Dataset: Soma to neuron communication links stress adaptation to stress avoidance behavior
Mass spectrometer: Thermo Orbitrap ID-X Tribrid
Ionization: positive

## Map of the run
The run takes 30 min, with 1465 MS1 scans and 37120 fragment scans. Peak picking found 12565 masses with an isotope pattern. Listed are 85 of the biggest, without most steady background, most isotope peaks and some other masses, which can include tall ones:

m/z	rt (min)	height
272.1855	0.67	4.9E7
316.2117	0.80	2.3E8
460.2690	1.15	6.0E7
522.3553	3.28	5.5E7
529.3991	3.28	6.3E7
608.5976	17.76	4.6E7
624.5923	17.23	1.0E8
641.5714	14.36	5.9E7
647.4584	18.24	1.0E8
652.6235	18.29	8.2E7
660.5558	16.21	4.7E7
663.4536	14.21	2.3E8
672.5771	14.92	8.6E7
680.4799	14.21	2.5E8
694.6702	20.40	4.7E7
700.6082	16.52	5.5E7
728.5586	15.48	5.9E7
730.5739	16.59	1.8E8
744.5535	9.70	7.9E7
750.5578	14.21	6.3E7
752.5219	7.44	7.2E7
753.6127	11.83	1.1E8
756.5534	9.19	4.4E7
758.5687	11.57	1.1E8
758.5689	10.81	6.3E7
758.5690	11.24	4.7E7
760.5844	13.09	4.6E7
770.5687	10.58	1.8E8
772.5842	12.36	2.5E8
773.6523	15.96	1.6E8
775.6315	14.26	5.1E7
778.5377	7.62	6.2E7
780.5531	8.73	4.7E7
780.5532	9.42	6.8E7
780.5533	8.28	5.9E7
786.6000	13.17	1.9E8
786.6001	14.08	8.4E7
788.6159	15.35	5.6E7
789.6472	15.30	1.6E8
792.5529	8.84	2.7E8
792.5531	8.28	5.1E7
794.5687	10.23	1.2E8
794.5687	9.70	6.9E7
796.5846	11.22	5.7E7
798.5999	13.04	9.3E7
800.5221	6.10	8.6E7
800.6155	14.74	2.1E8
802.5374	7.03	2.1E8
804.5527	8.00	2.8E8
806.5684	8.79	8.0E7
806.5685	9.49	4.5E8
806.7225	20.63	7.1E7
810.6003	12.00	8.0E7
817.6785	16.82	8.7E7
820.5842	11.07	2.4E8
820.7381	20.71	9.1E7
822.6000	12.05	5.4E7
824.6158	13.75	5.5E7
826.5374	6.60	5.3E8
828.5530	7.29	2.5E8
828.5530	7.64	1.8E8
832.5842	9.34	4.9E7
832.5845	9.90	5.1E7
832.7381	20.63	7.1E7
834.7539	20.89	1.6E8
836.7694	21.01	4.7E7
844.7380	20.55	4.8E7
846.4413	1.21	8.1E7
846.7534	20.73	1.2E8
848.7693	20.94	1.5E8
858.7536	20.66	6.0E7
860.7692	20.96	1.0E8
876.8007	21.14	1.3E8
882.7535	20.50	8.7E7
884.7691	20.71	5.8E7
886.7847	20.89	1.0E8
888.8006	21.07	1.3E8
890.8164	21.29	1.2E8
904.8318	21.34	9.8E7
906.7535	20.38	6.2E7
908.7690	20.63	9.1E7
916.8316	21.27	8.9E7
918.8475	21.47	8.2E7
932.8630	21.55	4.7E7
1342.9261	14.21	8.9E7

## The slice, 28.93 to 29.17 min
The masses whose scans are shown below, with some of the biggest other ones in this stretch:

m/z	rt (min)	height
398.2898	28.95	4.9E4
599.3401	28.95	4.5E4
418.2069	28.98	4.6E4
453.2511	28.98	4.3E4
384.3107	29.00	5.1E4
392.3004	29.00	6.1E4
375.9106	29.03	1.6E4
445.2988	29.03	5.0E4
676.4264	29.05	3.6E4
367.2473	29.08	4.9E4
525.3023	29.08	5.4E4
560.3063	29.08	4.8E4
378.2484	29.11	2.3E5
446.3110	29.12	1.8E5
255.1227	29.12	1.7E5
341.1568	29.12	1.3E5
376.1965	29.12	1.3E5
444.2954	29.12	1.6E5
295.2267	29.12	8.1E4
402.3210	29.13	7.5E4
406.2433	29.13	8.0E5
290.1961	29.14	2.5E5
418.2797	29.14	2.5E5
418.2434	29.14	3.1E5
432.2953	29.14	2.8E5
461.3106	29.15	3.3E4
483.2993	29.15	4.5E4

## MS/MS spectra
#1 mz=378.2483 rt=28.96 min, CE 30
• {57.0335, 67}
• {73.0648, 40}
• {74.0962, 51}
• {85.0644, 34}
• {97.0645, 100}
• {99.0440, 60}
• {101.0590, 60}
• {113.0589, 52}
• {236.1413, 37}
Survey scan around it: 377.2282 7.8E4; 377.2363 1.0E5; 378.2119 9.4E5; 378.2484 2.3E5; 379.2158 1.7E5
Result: Composition C18H36NO7+; not identified further. Confidence 0.90.
Assigned peaks:
- 57.0335 C3H5O+
- 73.0648 C4H9O+
- 85.0644 C5H9O+
- 97.0645 C6H9O+
- 99.0440 C5H7O2+
- 101.0590 C5H9O2+
- 113.0589 C6H9O2+

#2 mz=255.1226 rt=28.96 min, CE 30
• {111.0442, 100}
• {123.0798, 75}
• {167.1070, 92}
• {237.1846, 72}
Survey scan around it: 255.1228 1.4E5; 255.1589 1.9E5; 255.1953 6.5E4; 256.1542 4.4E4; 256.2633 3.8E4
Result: Composition C13H19O5+; not identified further. This ion alone may not settle the call. Confidence 0.96.
Assigned peaks:
- 111.0442 C6H7O2+
- 123.0798 C8H11O+
- 167.1070 C10H15O2+ loss of C3H4O3

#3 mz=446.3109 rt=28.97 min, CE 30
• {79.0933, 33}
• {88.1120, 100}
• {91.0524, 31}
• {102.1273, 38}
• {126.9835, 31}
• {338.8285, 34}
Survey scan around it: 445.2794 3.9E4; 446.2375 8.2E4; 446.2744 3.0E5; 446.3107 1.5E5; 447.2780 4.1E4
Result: Ion formula probably C23H44NO7+. This scan alone may not settle the call. Confidence 0.72. The spectrum may be mixed.
Assigned peaks:
- 88.1120 C5H14N+
- 102.1273 C6H16N+

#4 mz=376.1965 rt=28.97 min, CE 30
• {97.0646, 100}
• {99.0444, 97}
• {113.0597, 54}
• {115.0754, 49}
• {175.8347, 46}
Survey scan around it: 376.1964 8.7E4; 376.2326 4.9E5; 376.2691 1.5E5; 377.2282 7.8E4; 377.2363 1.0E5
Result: Ion formula probably C17H30NO8+. Confidence 0.69. The spectrum may be mixed.
Assigned peaks:
- 97.0646 C6H9O+
- 99.0444 C5H7O2+
- 113.0597 C6H9O2+
- 115.0754 C6H11O2+

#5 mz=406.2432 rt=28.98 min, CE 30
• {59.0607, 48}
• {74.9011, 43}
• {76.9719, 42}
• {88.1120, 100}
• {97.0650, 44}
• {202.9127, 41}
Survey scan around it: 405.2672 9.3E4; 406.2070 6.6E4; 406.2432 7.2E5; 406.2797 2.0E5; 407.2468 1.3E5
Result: Ion formula probably C19H36NO8+. This scan alone may not settle the call. Some main peaks are unassigned, so the spectrum may be mixed.

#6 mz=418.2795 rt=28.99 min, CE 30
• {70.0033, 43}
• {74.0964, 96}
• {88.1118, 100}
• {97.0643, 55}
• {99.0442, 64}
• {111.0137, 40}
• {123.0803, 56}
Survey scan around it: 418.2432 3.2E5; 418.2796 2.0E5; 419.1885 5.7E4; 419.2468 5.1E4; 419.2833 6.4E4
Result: Composition C21H40NO7+; not identified further. This scan alone may not settle the call. Confidence 0.91. The spectrum may be mixed.
Assigned peaks:
- 74.0964 C4H12N+
- 88.1118 C5H14N+
- 97.0643 C6H9O+
- 99.0442 C5H7O2+
- 123.0803 C8H11O+

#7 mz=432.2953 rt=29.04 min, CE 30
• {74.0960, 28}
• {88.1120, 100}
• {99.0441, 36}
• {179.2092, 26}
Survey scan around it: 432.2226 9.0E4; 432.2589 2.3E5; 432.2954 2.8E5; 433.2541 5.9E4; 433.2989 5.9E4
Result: Ion formula probably C22H42NO7+. Confidence 0.62. The spectrum may be mixed.
Assigned peaks:
- 74.0960 C4H12N+
- 88.1120 C5H14N+
- 99.0441 C5H7O2+

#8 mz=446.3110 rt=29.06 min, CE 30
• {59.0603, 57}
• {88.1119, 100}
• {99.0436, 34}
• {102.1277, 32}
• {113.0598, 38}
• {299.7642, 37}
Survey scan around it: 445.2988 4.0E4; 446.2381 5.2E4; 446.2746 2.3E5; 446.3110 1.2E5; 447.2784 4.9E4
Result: Ion formula probably C23H44NO7+. This scan alone may not settle the call. Confidence 0.72. The spectrum may be mixed.
Assigned peaks:
- 88.1119 C5H14N+
- 99.0436 C5H7O2+
- 102.1277 C6H16N+
- 113.0598 C6H9O2+

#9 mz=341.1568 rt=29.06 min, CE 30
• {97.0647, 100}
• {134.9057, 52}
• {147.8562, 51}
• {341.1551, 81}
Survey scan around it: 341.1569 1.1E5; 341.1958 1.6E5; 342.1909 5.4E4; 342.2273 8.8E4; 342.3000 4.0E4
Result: Ion formula probably C15H26NaO7+. This ion alone may not settle the call. The spectrum may be mixed.

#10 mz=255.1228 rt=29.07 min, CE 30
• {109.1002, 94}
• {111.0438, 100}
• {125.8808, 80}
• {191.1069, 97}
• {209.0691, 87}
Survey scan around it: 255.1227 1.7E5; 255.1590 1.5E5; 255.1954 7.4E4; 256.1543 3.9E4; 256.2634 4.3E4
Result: Ion formula probably C13H19O5+. This scan alone may not settle the call. Confidence 0.71. The spectrum may be mixed.
Assigned peaks:
- 109.1002 C8H13+
- 111.0438 C6H7O2+
- 191.1069 C12H15O2+ loss of CH2O2 + H2O

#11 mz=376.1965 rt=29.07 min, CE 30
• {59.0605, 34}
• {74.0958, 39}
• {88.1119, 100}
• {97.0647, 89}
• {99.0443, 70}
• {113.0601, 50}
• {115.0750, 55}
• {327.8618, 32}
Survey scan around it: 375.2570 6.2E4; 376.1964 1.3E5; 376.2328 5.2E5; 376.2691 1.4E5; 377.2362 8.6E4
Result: Ion formula probably C17H30NO8+. Confidence 0.85. The spectrum may be mixed.
Assigned peaks:
- 97.0647 C6H9O+
- 99.0443 C5H7O2+
- 113.0601 C6H9O2+
- 115.0750 C6H11O2+

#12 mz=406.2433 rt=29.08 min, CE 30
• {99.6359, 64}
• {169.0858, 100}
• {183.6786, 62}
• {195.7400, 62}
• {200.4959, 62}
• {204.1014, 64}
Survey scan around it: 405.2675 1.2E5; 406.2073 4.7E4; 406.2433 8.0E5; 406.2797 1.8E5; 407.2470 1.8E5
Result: Ion formula probably C19H36NO8+. This scan alone may not settle the call. Some main peaks are unassigned, so the spectrum may be mixed.

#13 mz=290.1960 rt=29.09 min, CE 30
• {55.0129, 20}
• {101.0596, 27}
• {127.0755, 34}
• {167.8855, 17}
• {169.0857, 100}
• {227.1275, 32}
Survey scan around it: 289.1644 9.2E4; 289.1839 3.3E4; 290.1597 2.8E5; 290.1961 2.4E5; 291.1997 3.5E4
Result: Ion C14H28NO5+, likely [M+NH4]+ of C14H24O5; structure open. Some main peaks are unassigned, so the spectrum may be mixed. The spectrum may be mixed.

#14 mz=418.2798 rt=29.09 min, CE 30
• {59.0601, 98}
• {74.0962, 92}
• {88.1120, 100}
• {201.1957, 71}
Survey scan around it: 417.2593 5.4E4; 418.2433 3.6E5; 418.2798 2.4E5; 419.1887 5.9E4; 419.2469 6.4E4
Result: Ion formula probably C21H40NO7+. This scan alone may not settle the call. Confidence 0.90. The spectrum may be mixed.
Assigned peaks:
- 74.0962 C4H12N+
- 88.1120 C5H14N+

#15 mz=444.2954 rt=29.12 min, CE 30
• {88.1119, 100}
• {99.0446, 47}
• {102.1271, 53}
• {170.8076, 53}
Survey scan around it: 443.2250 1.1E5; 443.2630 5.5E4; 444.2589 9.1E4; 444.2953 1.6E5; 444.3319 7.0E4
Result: Ion formula probably C23H42NO7+. Confidence 0.51. The spectrum may be mixed.
Assigned peaks:
- 88.1119 C5H14N+
- 99.0446 C5H7O2+
- 102.1271 C6H16N+

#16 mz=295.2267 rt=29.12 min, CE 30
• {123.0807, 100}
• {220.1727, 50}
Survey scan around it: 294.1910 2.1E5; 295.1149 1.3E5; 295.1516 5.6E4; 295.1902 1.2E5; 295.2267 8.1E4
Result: Composition C18H31O3+; not identified further. This scan alone may not settle the call. Confidence 0.94. The spectrum may be mixed.
Structure candidates for C18H30O3 [M+H]+, most likely first:
- 0.15 CCCCC(C)CC1(CC)C=C(CC)C(=CC(=O)OC)O1
- 0.07 Plakortone E, CCC=CC(CC)CC1(CC)CC2(CC)OC(=O)CC2O1
- 0.78 not listed
Assigned peaks:
- 123.0807 C8H11O+

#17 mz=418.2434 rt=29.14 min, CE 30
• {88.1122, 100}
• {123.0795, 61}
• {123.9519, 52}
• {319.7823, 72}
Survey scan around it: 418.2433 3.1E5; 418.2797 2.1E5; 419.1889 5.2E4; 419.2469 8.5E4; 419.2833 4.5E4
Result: Ion formula probably C20H36NO8+. This ion alone may not settle the call. Confidence 0.79. The spectrum may be mixed.
Assigned peaks:
- 88.1122 C5H14N+
- 123.0795 C8H11O+

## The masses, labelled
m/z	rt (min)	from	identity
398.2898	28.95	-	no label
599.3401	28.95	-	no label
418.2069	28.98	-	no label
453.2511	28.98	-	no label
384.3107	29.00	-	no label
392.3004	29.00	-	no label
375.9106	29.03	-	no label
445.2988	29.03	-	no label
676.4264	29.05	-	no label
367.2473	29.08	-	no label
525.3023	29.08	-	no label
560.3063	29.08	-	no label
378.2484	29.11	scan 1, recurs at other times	C18H36NO7+ (perhaps background, or a peak's tail)
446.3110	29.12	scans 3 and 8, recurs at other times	tentatively C23H44NO7+ (the spectrum may be mixed) (perhaps background, or a peak's tail)
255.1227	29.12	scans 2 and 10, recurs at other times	probably C13H19O5+ (perhaps background, or a peak's tail)
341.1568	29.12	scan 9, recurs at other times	tentatively C15H26NaO7+ (the spectrum may be mixed) (perhaps background, or a peak's tail)
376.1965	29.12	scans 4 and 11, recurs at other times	tentatively C17H30NO8+ (the spectrum may be mixed) (perhaps background, or a peak's tail)
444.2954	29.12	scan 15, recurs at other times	tentatively C23H42NO7+ (the spectrum may be mixed) (perhaps background, or a peak's tail)
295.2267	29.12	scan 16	probably C18H31O3+ (the spectrum may be mixed)
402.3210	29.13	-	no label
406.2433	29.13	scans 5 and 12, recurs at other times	tentatively C19H36NO8+ (the spectrum may be mixed) (perhaps background, or a peak's tail)
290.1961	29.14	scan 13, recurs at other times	probably C14H24O5 [M+NH4]+ (the spectrum may be mixed) (perhaps background, or a peak's tail)
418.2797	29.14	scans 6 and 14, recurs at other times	probably C21H40NO7+ (the spectrum may be mixed) (perhaps background, or a peak's tail)
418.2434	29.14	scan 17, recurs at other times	tentatively C20H36NO8+ (the spectrum may be mixed) (perhaps background, or a peak's tail)
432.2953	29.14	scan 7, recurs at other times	tentatively C22H42NO7+ (the spectrum may be mixed) (perhaps background, or a peak's tail)
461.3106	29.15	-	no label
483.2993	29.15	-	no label